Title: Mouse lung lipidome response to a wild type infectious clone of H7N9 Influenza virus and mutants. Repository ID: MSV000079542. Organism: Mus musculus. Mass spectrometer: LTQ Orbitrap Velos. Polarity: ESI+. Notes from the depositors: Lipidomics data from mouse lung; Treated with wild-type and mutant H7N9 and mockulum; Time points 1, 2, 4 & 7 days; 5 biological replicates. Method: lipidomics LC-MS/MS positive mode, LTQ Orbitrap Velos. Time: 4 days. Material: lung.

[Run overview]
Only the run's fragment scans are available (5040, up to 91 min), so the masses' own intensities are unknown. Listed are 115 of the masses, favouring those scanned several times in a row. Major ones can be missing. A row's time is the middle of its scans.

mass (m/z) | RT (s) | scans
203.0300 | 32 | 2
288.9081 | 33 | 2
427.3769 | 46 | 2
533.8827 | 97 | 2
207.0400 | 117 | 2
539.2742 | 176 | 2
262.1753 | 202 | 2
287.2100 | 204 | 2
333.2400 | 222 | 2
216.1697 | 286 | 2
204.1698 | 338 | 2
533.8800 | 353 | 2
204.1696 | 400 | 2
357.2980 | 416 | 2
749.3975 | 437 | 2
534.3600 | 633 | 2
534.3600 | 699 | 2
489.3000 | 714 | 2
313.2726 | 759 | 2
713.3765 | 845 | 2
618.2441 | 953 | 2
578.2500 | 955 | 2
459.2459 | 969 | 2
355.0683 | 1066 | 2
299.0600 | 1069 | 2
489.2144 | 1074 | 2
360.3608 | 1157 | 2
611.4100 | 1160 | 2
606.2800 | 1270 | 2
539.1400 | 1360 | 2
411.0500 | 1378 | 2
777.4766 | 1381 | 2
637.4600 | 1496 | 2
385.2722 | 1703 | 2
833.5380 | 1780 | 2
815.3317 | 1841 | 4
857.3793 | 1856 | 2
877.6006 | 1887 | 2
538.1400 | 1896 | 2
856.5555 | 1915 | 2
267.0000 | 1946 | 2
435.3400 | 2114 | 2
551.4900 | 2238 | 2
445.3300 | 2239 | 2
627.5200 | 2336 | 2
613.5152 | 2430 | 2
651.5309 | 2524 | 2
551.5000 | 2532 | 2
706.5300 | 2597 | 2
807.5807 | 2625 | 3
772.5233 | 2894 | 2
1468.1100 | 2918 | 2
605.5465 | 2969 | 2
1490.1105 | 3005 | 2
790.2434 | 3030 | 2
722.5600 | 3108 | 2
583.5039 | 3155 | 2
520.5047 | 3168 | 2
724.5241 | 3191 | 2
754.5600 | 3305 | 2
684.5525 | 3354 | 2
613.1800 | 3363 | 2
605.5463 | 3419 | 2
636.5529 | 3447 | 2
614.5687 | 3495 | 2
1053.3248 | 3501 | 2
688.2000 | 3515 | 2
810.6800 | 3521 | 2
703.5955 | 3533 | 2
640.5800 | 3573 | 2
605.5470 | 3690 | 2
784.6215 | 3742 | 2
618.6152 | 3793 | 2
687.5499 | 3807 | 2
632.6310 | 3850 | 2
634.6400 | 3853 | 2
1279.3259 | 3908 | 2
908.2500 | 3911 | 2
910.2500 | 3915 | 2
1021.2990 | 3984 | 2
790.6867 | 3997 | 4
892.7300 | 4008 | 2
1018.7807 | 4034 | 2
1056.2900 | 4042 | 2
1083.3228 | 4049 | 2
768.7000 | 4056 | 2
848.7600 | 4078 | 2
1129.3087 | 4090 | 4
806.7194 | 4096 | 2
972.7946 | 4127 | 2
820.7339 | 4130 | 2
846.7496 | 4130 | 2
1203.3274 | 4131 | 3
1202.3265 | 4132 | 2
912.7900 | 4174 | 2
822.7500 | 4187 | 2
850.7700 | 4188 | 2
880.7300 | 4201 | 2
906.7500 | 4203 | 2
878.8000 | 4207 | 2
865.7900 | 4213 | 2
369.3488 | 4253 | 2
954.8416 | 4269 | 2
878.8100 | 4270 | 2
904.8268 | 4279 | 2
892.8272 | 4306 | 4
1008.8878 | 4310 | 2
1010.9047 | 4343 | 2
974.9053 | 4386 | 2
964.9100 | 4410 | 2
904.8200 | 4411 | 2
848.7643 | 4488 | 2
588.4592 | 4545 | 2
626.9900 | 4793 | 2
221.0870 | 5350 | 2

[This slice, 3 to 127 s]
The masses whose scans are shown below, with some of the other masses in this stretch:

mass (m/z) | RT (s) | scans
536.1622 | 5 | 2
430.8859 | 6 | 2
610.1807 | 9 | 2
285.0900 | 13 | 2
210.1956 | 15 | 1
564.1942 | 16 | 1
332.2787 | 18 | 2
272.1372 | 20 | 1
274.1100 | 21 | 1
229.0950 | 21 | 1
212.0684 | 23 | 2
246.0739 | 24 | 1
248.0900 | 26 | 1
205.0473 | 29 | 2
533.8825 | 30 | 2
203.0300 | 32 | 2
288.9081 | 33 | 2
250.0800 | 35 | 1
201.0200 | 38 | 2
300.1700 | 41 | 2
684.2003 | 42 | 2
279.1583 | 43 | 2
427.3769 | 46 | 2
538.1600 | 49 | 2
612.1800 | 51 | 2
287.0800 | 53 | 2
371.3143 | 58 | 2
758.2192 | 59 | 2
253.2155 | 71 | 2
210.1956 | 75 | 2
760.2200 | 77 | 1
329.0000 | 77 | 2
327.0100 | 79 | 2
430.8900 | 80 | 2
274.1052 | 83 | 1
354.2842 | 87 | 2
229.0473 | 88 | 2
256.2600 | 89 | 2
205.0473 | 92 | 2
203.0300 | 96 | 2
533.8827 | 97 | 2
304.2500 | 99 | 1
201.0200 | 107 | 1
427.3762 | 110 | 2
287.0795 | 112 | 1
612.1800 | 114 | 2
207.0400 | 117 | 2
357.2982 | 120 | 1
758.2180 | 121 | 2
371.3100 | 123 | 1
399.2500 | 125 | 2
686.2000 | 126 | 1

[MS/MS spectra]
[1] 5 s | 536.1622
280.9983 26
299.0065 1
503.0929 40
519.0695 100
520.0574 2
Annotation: Reads as siloxane background ion. This scan alone may not settle the call.

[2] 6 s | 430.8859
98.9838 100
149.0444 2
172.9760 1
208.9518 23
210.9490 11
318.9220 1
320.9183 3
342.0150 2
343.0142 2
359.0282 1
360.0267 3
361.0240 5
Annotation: Reads as inorganic or metal-containing ion.

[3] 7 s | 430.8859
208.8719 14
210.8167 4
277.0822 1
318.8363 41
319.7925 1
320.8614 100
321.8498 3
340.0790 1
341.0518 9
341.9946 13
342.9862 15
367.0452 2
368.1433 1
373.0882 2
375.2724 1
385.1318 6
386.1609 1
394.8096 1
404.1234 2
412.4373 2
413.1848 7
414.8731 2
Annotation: Reads as inorganic or metal-containing ion. This scan alone may not settle the call.

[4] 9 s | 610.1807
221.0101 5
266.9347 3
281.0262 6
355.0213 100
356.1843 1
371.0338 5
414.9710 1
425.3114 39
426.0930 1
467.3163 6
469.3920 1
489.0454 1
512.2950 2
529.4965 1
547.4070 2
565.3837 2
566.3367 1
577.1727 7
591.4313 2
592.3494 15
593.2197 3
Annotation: Reads as siloxane background ion. This scan alone may not settle the call.

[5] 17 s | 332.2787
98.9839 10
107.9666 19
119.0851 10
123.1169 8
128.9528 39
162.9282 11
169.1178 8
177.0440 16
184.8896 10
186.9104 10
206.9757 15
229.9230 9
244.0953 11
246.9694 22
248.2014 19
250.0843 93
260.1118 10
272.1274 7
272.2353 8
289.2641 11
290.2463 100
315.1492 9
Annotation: Fragments with one fitting formula: 123.1169 C9H15+, 119.0851 C9H11+.

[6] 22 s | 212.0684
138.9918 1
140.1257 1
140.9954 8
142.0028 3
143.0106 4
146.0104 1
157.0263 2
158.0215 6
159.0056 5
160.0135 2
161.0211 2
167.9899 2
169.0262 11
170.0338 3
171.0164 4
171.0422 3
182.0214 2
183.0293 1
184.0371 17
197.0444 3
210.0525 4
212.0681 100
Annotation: Precursor loses C2H4 to 184.0371.

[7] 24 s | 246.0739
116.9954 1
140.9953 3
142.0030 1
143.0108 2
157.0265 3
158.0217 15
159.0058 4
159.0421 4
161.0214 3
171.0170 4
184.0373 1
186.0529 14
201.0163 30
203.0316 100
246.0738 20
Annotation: Precursor loses C2H7N to 201.0163, C2H4O2 to 186.0529.

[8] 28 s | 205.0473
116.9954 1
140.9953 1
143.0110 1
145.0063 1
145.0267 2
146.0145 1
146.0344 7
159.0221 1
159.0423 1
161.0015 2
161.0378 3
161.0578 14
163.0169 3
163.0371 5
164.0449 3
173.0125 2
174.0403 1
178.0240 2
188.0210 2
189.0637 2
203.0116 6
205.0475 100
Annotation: Precursor loses NH3 to 188.0210, C2H2O to 163.0371, CO2 to 161.0578, C2H4O2 to 145.0267.

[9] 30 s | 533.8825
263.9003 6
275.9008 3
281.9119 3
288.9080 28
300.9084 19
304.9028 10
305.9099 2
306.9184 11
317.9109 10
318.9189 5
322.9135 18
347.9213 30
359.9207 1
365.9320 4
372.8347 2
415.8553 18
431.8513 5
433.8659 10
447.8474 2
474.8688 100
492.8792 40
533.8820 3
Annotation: Reads as inorganic or metal-containing ion.

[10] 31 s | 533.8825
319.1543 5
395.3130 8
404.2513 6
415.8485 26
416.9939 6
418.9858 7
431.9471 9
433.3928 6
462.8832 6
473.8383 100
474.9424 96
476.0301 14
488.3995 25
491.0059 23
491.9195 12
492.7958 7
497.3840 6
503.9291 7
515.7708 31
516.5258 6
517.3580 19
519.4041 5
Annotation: Reads as inorganic or metal-containing ion. This scan alone may not settle the call.

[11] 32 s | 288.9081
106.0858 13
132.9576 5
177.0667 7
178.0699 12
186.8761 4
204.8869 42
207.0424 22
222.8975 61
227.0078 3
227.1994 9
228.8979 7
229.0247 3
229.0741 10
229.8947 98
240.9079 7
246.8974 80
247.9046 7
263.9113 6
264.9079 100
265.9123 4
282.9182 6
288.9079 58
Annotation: Reads as inorganic or metal-containing ion.

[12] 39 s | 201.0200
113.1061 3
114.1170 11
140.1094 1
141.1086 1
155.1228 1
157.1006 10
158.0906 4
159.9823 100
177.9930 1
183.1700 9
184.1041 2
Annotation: Formula candidates: C8H9O4S+ 0.19.

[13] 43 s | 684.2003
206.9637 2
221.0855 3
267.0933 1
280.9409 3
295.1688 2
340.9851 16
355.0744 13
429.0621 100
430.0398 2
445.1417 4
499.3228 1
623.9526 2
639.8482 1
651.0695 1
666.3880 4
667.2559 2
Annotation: Reads as siloxane background ion. This scan alone may not settle the call.

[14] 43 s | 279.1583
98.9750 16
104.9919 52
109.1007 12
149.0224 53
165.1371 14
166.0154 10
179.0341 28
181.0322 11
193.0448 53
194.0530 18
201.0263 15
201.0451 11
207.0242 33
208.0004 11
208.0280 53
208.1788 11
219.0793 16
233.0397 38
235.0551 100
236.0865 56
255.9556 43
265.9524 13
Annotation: Ion formula probably C16H23O4+. This scan alone may not settle the call.

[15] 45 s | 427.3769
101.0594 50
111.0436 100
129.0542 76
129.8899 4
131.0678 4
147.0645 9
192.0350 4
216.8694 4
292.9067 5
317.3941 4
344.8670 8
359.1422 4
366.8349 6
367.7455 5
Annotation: Likely formula C26H50O4 ([M+H]+, ion C26H51O4+). Class: Fatty Acyls.
Peak assignments:
- 147.0645 C6H11O4+
- 129.0542 C6H9O3+
- 111.0436 C6H7O2+
- 101.0594 C5H9O2+
Ranked candidates for C26H50O4 [M+H]+:
- bis(8-methylnonyl) hexanedioate, CC(C)CCCCCCCOC(=O)CCCCC(=O)OCCCCCCCC(C)C (21%)
- didecyl hexanedioate, CCCCCCCCCCOC(=O)CCCCC(=O)OCCCCCCCCCC (8%)
- bis(5-methyl-2-propan-2-ylhexyl) hexanedioate, CC(C)CCC(COC(=O)CCCCC(=O)OCC(CCC(C)C)C(C)C)C(C)C (3%)
- other (68%)

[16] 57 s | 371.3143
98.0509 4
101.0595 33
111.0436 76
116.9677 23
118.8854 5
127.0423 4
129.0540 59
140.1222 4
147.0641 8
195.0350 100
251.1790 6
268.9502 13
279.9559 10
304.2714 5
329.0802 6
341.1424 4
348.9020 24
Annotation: Composition C22H43O4+; not identified further. Some main peaks are unassigned, so the spectrum may be mixed.

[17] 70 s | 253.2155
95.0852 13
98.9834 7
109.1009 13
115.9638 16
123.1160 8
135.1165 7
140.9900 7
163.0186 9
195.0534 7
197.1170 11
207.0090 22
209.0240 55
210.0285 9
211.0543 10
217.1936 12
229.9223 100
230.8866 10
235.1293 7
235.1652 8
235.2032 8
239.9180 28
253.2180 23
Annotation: Fragments with one fitting formula: 135.1165 C10H15+, 123.1160 C9H15+, 109.1009 C8H13+, 95.0852 C7H11+.

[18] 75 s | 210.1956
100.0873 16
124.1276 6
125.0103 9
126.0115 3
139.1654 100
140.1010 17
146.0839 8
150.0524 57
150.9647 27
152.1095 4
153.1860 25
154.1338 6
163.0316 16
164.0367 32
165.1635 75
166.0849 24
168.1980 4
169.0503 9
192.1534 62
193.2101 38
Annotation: Fragments with one fitting formula: 165.1635 C12H21+.

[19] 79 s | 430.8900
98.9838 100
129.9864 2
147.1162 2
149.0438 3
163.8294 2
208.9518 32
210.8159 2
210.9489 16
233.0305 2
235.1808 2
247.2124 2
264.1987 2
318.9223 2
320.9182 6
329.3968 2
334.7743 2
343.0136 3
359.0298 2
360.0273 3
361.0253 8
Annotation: Reads as inorganic or metal-containing ion.

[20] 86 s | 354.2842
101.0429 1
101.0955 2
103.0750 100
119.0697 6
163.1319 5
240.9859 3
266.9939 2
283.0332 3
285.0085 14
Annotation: Ion formula probably C17H40NO6+.
Peak assignments:
- 163.1319 C8H19O3+
- 119.0697 C5H11O3+
- 103.0750 C5H11O2+
Ranked candidates for C17H36O6 [M+NH4]+:
- CCCCOCCOCCOCOCCOCCOCCCC (50%)
- other (50%)

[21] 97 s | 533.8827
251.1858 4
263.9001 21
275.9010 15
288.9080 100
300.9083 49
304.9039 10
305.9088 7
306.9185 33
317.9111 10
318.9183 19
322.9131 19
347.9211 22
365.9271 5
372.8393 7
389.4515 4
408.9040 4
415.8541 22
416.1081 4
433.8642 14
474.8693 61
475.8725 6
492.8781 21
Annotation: Reads as inorganic or metal-containing ion.

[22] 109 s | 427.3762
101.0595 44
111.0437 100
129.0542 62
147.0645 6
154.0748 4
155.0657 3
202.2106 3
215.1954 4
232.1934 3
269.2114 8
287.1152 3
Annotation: Likely formula C26H50O4 ([M+H]+, ion C26H51O4+).
Peak assignments:
- 269.2114 C16H29O3+
- 147.0645 C6H11O4+
- 129.0542 C6H9O3+
- 111.0437 C6H7O2+
- 101.0595 C5H9O2+
Ranked candidates for C26H50O4 [M+H]+:
- bis(8-methylnonyl) hexanedioate, CC(C)CCCCCCCOC(=O)CCCCC(=O)OCCCCCCCC(C)C (21%)
- didecyl hexanedioate, CCCCCCCCCCOC(=O)CCCCC(=O)OCCCCCCCCCC (8%)
- bis(5-methyl-2-propan-2-ylhexyl) hexanedioate, CC(C)CCC(COC(=O)CCCCC(=O)OCC(CCC(C)C)C(C)C)C(C)C (3%)
- other (68%)

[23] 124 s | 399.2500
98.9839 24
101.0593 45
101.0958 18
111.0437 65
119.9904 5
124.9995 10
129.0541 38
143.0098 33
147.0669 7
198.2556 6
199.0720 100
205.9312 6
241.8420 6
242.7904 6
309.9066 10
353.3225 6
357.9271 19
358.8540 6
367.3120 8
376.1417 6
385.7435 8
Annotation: Tentatively Tri(butoxyethyl)phosphate, CCCCOCCOP(=O)(OCCOCCCC)OCCOCCCC or a related isomer (C18H39O7P, [M+H]+).
Peak assignments:
- 199.0720 C6H16O5P+
- 143.0098 C2H8O5P+
- 129.0541 C6H9O3+
- 124.9995 C2H6O4P+
- 111.0437 C6H7O2+
- 101.0958 C6H13O+
- 101.0593 C5H9O2+
- 98.9839 H4O4P+
Ranked candidates for C18H39O7P [M+H]+:
- Tri(butoxyethyl)phosphate, CCCCOCCOP(=O)(OCCOCCCC)OCCOCCCC (45%)
- other (55%)

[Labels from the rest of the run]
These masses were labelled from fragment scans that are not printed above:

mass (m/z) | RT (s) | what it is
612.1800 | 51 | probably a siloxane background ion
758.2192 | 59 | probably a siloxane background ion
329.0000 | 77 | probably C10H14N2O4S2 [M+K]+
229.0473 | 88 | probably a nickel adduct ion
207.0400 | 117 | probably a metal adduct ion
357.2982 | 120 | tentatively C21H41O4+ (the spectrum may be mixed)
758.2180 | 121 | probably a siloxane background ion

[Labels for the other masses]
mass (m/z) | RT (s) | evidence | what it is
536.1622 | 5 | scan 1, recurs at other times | probably a siloxane background ion (perhaps background, or a peak's tail)
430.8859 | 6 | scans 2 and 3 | probably an inorganic or metal-containing ion
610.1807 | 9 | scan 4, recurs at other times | probably a siloxane background ion (perhaps background, or a peak's tail)
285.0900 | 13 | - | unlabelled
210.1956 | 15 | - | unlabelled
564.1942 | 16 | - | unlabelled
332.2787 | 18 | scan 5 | unlabelled
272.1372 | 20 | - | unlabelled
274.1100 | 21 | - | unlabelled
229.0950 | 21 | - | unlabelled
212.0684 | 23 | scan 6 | unlabelled
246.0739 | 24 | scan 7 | unlabelled
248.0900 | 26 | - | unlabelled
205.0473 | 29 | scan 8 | unlabelled
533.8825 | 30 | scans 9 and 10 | probably an inorganic or metal-containing ion
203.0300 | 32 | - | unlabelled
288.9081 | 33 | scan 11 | probably an inorganic or metal-containing ion
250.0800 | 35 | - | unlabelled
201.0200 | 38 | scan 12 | unlabelled
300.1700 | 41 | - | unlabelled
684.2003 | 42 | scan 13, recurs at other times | probably a siloxane background ion (perhaps background, or a peak's tail)
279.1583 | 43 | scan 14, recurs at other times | tentatively C16H23O4+ (perhaps background, or a peak's tail)
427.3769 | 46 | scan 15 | probably C26H50O4 [M+H]+
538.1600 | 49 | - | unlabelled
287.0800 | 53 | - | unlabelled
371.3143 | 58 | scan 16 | probably C22H43O4+ (the spectrum may be mixed)
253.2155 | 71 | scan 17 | unlabelled
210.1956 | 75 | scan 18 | unlabelled
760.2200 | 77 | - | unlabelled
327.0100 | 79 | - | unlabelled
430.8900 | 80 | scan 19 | probably an inorganic or metal-containing ion
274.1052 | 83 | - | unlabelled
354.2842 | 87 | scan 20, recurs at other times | tentatively C17H40NO6+ (perhaps background, or a peak's tail)
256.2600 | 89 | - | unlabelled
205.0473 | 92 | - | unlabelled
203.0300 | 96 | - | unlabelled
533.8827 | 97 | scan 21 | probably an inorganic or metal-containing ion
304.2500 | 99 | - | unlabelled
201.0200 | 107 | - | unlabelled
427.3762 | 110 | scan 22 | probably C26H50O4 [M+H]+
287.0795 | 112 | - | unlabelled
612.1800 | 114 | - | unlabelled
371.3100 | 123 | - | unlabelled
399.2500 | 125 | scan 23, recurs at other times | tentatively Tri(butoxyethyl)phosphate or an isomer, C18H39O7P [M+H]+, usually a lab contaminant (perhaps background, or a peak's tail)
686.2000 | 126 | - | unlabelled